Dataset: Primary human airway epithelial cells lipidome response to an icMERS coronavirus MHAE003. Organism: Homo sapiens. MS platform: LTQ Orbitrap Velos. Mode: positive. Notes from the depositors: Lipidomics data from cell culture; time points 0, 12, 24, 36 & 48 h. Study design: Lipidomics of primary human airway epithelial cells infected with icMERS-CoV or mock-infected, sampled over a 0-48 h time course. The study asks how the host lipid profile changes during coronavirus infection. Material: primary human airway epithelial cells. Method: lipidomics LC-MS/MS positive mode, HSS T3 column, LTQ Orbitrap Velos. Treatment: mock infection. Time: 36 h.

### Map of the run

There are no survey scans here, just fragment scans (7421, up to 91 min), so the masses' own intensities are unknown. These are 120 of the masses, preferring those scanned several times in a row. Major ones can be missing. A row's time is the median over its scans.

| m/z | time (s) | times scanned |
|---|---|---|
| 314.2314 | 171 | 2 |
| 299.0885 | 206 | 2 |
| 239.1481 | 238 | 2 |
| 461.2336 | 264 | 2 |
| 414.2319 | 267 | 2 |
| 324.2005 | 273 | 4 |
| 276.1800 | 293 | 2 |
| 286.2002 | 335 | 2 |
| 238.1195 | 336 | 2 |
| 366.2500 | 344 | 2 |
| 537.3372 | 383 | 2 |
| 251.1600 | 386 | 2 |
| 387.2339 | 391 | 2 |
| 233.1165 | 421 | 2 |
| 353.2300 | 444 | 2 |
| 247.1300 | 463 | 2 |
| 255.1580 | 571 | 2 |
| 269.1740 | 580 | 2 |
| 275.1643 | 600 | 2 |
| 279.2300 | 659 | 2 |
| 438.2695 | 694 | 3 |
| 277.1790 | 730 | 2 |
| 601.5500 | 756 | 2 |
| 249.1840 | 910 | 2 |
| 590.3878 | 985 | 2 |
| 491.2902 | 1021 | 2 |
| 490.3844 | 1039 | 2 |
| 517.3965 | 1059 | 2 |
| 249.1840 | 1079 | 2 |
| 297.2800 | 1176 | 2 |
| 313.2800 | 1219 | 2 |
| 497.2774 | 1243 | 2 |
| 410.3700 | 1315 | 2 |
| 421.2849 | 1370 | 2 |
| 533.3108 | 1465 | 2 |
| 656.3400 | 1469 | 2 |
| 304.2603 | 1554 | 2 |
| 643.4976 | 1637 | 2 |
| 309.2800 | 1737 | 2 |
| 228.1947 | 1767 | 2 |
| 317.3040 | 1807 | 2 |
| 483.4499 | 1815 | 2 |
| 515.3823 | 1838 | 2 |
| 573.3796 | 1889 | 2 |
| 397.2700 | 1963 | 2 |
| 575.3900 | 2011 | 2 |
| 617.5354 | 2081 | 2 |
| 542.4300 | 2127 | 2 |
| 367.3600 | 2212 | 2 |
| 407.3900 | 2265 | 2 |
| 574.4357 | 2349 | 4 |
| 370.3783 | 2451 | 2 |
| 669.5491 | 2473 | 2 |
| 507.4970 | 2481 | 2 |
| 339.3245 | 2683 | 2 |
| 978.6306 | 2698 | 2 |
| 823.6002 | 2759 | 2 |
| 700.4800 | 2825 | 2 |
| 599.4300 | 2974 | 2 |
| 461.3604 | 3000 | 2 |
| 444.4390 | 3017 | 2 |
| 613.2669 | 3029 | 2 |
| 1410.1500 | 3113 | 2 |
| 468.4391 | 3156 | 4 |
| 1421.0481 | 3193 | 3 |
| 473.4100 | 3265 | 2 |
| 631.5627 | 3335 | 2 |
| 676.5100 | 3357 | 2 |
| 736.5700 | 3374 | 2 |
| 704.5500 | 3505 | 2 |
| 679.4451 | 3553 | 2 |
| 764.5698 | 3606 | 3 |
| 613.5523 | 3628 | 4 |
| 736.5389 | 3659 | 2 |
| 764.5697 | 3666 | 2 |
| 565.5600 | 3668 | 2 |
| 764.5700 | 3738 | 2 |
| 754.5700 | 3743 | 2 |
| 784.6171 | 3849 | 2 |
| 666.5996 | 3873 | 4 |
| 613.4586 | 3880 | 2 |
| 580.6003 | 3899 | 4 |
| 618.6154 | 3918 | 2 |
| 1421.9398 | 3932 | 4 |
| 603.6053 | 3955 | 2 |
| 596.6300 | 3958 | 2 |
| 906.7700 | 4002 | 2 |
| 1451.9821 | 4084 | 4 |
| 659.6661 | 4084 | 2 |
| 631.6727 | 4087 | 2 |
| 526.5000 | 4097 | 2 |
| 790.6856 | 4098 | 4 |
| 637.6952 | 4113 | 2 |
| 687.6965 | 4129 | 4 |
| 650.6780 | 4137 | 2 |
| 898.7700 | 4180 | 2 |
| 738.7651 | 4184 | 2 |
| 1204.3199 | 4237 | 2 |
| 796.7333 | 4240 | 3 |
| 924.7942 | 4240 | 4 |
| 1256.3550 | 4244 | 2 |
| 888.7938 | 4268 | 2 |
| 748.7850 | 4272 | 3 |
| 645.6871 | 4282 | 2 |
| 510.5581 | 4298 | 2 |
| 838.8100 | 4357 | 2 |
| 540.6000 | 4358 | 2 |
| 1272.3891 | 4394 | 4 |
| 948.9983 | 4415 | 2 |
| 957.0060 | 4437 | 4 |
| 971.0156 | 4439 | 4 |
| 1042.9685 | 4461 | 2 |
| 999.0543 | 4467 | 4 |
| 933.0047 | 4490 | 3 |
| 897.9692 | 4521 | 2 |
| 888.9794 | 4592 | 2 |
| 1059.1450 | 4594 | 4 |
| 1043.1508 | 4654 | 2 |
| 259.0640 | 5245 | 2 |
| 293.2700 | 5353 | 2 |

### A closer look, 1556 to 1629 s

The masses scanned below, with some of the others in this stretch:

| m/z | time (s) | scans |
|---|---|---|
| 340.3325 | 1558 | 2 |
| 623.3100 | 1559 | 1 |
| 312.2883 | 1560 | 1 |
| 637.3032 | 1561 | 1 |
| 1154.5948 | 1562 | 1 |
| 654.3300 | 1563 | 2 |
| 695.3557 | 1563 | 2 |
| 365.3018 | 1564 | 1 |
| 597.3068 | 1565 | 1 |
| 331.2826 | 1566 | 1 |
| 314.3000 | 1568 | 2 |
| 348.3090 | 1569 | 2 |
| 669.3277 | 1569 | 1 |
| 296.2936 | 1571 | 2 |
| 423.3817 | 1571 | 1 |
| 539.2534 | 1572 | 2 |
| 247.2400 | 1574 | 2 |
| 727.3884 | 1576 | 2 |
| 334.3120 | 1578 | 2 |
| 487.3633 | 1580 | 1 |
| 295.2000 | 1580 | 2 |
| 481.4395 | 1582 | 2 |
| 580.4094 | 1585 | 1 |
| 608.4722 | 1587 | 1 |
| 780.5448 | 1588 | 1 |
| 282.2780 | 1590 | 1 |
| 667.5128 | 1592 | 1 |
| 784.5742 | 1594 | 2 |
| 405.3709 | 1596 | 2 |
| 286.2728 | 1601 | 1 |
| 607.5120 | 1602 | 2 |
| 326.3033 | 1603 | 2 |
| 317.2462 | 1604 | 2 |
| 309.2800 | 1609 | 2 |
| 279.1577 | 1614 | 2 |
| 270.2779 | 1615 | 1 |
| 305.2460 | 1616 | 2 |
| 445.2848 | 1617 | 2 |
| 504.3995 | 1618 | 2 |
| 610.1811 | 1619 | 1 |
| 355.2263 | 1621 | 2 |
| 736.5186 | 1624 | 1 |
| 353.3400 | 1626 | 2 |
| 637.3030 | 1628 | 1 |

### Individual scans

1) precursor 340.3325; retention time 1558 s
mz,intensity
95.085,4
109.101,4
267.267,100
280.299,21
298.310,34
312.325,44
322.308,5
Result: Candidate ion formulas, none certain: C20H42N3O+, score 0.14. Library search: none.

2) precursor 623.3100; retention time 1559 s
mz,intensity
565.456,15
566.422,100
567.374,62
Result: Tentative composition C38H43N2O6+.

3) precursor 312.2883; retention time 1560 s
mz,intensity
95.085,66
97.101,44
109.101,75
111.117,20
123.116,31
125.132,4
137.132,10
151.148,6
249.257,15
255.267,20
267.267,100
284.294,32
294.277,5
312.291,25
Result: Ion C19H38NO2+, likely [M+H]+ of C19H37NO2; structure open.
Annotated peaks: m/z 95.085 C7H11+; m/z 97.101 C7H13+; m/z 109.101 C8H13+; m/z 111.117 C8H15+; m/z 123.116 C9H15+ loss of C10H23NO2; m/z 125.132 C9H17+ loss of C10H21NO2; m/z 137.132 C10H17+ loss of C9H21NO2; m/z 151.148 C11H19+ loss of C8H19NO2; m/z 249.257 C18H33+ loss of CH5NO2; m/z 255.267 C17H35O+ loss of C2H3NO; m/z 267.267 C18H35O+ loss of CH3NO; m/z 284.294 C18H38NO+ loss of CO; m/z 294.277 C19H36NO+ loss of H2O; m/z 312.291 C19H38NO2+ (precursor)
Ranked candidates for C19H37NO2 [M+H]+: CCCCCCCCCCCCCCCC(=O)CCNC=O (in silico) (0.15); N-formyloctadecanamide, CCCCCCCCCCCCCCCCCC(=O)NC=O (0.03); something else (0.82)

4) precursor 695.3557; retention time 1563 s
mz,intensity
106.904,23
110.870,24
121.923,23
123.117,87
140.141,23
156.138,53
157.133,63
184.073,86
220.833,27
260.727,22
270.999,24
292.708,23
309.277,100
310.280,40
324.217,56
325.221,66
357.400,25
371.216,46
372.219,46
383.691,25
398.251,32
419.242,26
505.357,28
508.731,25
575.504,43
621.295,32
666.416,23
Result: By mass alone: 156.138 C9H18NO+, 123.117 C9H15+. Formula: undetermined. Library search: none.

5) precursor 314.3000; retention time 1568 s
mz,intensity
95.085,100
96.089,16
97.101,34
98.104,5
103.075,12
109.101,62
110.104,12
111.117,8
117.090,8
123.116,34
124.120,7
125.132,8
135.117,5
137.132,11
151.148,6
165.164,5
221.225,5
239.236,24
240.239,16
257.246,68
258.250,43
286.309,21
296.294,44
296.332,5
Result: By mass alone: 111.117 C8H15+, 109.101 C8H13+, 97.101 C7H13+, 95.085 C7H11+. Formula: undetermined. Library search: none.

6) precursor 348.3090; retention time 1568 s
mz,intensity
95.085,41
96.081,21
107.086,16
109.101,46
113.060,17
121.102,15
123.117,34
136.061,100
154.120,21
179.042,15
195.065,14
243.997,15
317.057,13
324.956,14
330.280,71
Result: Tentative composition C19H42NO4+. This ion alone may not settle the call.

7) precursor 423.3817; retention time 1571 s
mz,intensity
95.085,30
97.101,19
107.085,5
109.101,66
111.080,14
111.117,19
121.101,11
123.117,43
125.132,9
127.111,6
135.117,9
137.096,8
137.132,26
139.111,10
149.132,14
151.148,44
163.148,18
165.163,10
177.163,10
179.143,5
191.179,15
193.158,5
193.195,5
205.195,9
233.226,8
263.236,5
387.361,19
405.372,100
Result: Composition C27H51O3+; not identified further.
Annotated peaks: m/z 95.085 C7H11+; m/z 97.101 C7H13+; m/z 107.085 C8H11+; m/z 109.101 C8H13+; m/z 111.080 C7H11O+; m/z 111.117 C8H15+; m/z 121.101 C9H13+; m/z 123.117 C9H15+; m/z 125.132 C9H17+; m/z 127.111 C8H15O+; m/z 135.117 C10H15+; m/z 137.096 C9H13O+; m/z 137.132 C10H17+; m/z 139.111 C9H15O+; m/z 149.132 C11H17+; m/z 151.148 C11H19+; m/z 163.148 C12H19+; m/z 165.163 C12H21+; m/z 177.163 C13H21+; m/z 179.143 C12H19O+; m/z 191.179 C14H23+; m/z 193.158 C13H21O+; m/z 193.195 C14H25+; m/z 205.195 C15H25+; m/z 233.226 C17H29+ loss of C10H22O3; m/z 263.236 C18H31O+ loss of C9H20O2; m/z 387.361 C27H47O+ loss of 2 H2O; m/z 405.372 C27H49O2+ loss of H2O

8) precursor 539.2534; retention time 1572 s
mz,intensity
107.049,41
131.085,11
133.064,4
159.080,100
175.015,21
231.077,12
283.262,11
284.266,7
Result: Candidate ion formulas, none certain: C31H40O6P+, score 0.64. The first would be C31H39O6P as [M+H]+. Assuming C31H40O6P+: fragments: 231.077 C10H16O4P+, 175.015 C6H8O4P+, 159.080 C11H11O+, 133.064 C9H9O+, 131.085 C10H11+, 107.049 C7H7O+. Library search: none.

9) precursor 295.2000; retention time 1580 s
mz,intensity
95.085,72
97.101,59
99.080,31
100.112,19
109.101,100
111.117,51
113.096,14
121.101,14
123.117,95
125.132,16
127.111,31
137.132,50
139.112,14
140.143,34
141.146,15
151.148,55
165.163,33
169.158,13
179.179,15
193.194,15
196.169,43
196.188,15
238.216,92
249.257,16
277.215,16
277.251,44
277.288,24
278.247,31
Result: By mass alone: 165.163 C12H21+, 151.148 C11H19+, 140.143 C9H18N+, 137.132 C10H17+, 125.132 C9H17+, 123.117 C9H15+, 121.101 C9H13+, 111.117 C8H15+, 109.101 C8H13+, 100.112 C6H14N+, 97.101 C7H13+, 95.085 C7H11+. Formula: undetermined. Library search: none.

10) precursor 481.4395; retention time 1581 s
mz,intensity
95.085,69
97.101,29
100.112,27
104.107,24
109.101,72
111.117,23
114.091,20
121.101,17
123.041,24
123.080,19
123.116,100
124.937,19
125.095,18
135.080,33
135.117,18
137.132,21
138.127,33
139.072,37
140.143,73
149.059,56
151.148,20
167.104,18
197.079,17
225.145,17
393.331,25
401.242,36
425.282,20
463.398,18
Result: By mass alone: 151.148 C11H19+, 140.143 C9H18N+, 138.127 C9H16N+, 137.132 C10H17+, 135.117 C10H15+, 123.116 C9H15+, 121.101 C9H13+, 111.117 C8H15+, 109.101 C8H13+, 104.107 C5H14NO+, 100.112 C6H14N+, 97.101 C7H13+, 95.085 C7H11+. Formula: undetermined. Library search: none.

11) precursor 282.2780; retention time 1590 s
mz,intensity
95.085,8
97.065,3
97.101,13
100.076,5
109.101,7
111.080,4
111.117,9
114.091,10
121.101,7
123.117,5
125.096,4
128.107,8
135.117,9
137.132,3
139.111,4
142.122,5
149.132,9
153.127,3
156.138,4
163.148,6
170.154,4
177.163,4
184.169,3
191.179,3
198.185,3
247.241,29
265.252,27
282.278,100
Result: [M+H]+ of FA 18:1 amide, C18H35NO; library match, given at the level the spectrum supports. The chain is known only by its carbons and double bonds.
Annotated peaks: m/z 95.085 C7H11+ loss of C11H25NO; m/z 97.065 C6H9O+ loss of C12H27N; m/z 97.101 C7H13+ loss of C11H23NO; m/z 100.076 C5H10NO+ loss of C13H26; m/z 109.101 C8H13+ loss of C10H23NO; m/z 111.080 C7H11O+ loss of C11H25N; m/z 111.117 C8H15+ loss of C10H21NO; m/z 114.091 C6H12NO+ loss of C12H24; m/z 121.101 C9H13+; m/z 123.117 C9H15+ loss of C9H21NO; m/z 125.096 C8H13O+ loss of C10H23N; m/z 128.107 C7H14NO+ loss of C11H22; m/z 135.117 C10H15+; m/z 137.132 C10H17+ loss of C8H19NO; m/z 139.111 C9H15O+ loss of C9H21N; m/z 142.122 C8H16NO+ loss of C10H20; m/z 149.132 C11H17+; m/z 153.127 C10H17O+ loss of C8H19N; m/z 156.138 C9H18NO+ loss of C9H18; m/z 170.154 C10H20NO+ loss of C8H16; m/z 184.169 C11H22NO+ loss of C7H14; m/z 198.185 C12H24NO+ loss of C6H12; m/z 247.241 C18H31+ loss of H2O + NH3; m/z 265.252 C18H33O+ loss of NH3; m/z 282.278 C18H36NO+ (precursor)

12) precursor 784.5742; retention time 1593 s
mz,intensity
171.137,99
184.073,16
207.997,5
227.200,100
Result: [M+NH4]+ of C40H78O13; probably CCCCCCCCCCCC(=O)OCCOCCOCCOCCOCCOCCOCCOCCOCCOCCOC(=O)CCCCCCC or a near isomer.
Annotated peaks: m/z 171.137 C10H19O2+; m/z 227.200 C14H27O2+

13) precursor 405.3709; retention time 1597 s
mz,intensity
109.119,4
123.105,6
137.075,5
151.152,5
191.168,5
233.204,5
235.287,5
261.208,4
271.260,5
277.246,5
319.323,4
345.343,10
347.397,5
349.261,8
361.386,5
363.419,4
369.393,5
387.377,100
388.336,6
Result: Tentative composition C27H49O2+. A better scan would help confirm this. Much of the strong signal is not assigned to this ion.

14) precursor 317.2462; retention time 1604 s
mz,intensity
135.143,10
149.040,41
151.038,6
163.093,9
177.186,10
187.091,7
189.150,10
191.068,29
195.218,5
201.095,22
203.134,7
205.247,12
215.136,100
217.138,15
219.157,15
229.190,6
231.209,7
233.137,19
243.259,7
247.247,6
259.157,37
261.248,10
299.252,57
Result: Tentative composition C21H33O2+. A better scan would help confirm this. Much of the strong signal is not assigned to this ion.

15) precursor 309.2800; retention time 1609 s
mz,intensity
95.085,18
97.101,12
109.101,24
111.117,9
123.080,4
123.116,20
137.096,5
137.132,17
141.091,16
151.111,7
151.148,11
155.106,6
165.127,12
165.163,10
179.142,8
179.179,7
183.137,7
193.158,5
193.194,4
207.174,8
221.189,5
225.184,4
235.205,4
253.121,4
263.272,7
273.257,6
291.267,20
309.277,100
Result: Composition C20H37O2+; not identified further.
Annotated peaks: m/z 95.085 C7H11+; m/z 97.101 C7H13+; m/z 109.101 C8H13+; m/z 111.117 C8H15+ loss of C12H22O2; m/z 123.080 C8H11O+ loss of C12H26O; m/z 123.116 C9H15+ loss of C11H22O2; m/z 137.096 C9H13O+ loss of C11H24O; m/z 137.132 C10H17+ loss of C10H20O2; m/z 141.091 C8H13O2+ loss of C12H24; m/z 151.111 C10H15O+ loss of C10H22O; m/z 151.148 C11H19+ loss of C9H18O2; m/z 155.106 C9H15O2+ loss of C11H22; m/z 165.127 C11H17O+ loss of C9H20O; m/z 165.163 C12H21+ loss of C8H16O2; m/z 179.142 C12H19O+ loss of C8H18O; m/z 179.179 C13H23+ loss of C7H14O2; m/z 183.137 C11H19O2+ loss of C9H18; m/z 193.158 C13H21O+ loss of C7H16O; m/z 193.194 C14H25+ loss of C6H12O2; m/z 207.174 C14H23O+ loss of C6H14O; m/z 221.189 C15H25O+ loss of C5H12O; m/z 225.184 C14H25O2+ loss of C6H12; m/z 235.205 C16H27O+ loss of C4H10O; m/z 263.272 C19H35+ loss of CH2O2; m/z 273.257 C20H33+ loss of 2 H2O; m/z 291.267 C20H35O+ loss of H2O; m/z 309.277 C20H37O2+ (precursor)

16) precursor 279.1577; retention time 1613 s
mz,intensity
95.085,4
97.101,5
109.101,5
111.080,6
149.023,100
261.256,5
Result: Ion C16H23O4+, likely [M+H]+ of C16H22O4; structure open.
Annotated peaks: m/z 95.085 C7H11+ loss of C9H12O4; m/z 97.101 C7H13+ loss of C9H10O4; m/z 109.101 C8H13+ loss of C8H10O4; m/z 111.080 C7H11O+ loss of C9H12O3; m/z 149.023 C8H5O3+ loss of C8H18O
Ranked candidates for C16H22O4 [M+H]+: Diisobutyl phthalate, CC(C)COC(=O)c1ccccc1C(=O)OCC(C)C (0.17); Dibutyl phthalate, CCCCOC(=O)c1ccccc1C(=O)OCCCC (0.13); Octyl hydrogen phthalate, CCCCCCCCOC(=O)c1ccccc1C(=O)O (0.09); MEHP, CCCCC(CC)COC(=O)c1ccccc1C(=O)O (0.07); something else (0.54)

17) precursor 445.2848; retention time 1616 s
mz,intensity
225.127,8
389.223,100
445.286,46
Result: Neutral losses: C4H8 to 389.223. Candidate ion formulas, none certain: C27H42O3P+, score 0.12. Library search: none.

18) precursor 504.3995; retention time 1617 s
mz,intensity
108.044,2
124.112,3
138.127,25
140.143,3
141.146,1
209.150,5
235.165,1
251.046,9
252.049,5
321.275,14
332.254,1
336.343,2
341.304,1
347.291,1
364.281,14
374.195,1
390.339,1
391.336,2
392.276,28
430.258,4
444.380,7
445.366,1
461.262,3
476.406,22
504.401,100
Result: Neutral losses: CO to 476.406, C2H4O2 to 444.380. By mass alone: 140.143 C9H18N+, 138.127 C9H16N+, 124.112 C8H14N+. Formula: undetermined. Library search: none.

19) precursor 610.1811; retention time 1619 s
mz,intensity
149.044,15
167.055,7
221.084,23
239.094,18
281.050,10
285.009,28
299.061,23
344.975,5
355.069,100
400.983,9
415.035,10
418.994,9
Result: Likely siloxane background ion.

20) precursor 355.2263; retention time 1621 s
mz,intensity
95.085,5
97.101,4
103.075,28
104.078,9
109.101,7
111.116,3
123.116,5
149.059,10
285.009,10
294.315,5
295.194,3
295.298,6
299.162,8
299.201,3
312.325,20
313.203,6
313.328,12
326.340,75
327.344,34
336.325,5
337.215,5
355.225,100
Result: Tentative composition C23H31O3+. A better scan would help confirm this.

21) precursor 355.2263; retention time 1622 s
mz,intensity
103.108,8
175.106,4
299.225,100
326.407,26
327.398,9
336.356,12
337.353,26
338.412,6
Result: Tentative composition C23H31O3+. A better scan would help confirm this. Much of the strong signal is not assigned to this ion.

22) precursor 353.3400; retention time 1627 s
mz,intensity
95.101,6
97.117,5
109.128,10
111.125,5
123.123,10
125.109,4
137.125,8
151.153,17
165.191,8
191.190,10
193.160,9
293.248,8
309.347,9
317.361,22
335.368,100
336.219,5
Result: Composition C23H45O2+; not identified further. A better scan would help confirm this. Much of the strong signal is not assigned to this ion.

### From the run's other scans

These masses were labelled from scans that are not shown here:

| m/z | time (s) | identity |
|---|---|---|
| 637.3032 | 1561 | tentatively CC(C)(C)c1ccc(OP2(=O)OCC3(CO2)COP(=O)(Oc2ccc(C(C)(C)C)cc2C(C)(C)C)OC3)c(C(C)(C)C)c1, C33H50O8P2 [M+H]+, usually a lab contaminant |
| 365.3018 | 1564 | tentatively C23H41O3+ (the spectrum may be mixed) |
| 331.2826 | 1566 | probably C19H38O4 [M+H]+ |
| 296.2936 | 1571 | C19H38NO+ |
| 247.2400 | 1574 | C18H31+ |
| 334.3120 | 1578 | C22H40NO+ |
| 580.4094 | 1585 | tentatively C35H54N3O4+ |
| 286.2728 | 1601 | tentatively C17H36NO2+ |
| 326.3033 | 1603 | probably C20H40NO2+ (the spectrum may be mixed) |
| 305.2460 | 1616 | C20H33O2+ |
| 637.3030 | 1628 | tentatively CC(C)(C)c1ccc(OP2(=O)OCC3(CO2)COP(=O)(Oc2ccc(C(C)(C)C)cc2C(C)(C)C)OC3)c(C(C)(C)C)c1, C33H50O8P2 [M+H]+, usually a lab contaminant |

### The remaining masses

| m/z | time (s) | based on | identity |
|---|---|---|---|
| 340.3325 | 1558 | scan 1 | unknown |
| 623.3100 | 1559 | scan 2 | tentatively C38H43N2O6+ |
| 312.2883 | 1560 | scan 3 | probably C19H37NO2 [M+H]+ |
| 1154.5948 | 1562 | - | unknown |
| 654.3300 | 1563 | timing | probably [M+NH4]+ of the molecule that gives 637.3032 (C33H50O8P2), usually a lab contaminant |
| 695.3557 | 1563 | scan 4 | unknown |
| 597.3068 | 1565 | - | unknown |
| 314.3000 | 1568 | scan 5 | unknown |
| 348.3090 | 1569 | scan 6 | tentatively C19H42NO4+ |
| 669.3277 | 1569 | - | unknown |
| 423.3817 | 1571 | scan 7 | C27H51O3+ |
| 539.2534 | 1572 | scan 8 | unknown |
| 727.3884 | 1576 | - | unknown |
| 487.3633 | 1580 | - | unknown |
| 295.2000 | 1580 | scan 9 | unknown |
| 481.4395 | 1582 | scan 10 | unknown |
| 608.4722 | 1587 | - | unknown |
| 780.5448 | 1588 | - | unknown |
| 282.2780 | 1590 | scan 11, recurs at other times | putatively FA 18:1 amide, C18H35NO [M+H]+, usually a lab contaminant (perhaps background, or a peak's tail) |
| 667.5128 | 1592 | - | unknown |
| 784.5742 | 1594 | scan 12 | likely CCCCCCCCCCCC(=O)OCCOCCOCCOCCOCCOCCOCCOCCOCCOCCOC(=O)CCCCCCC or an isomer, C40H78O13 [M+NH4]+, usually a lab contaminant |
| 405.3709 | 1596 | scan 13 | tentatively C27H49O2+ (the spectrum may be mixed) |
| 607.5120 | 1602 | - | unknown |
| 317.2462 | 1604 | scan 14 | tentatively C21H33O2+ (the spectrum may be mixed) |
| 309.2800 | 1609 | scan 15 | C20H37O2+ |
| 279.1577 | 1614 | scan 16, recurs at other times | probably C16H22O4 [M+H]+ (perhaps background, or a peak's tail) |
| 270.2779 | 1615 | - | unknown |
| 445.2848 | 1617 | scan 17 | unknown |
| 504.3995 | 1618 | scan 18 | unknown |
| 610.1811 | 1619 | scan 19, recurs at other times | probably a siloxane background ion (perhaps background, or a peak's tail) |
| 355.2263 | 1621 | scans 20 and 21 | tentatively C23H31O3+ |
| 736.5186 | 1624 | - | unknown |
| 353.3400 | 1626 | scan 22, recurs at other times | probably C23H45O2+ (the spectrum may be mixed) (perhaps background, or a peak's tail) |

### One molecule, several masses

- At 1561 s, 2 masses probably come from one molecule, tentatively CC(C)(C)c1ccc(OP2(=O)OCC3(CO2)COP(=O)(Oc2ccc(C(C)(C)C)cc2C(C)(C)C)OC3)c(C(C)(C)C)c1 (C33H50O8P2), usually a lab contaminant: 637.3032 [M+H]+ and 654.3300 [M+NH4]+.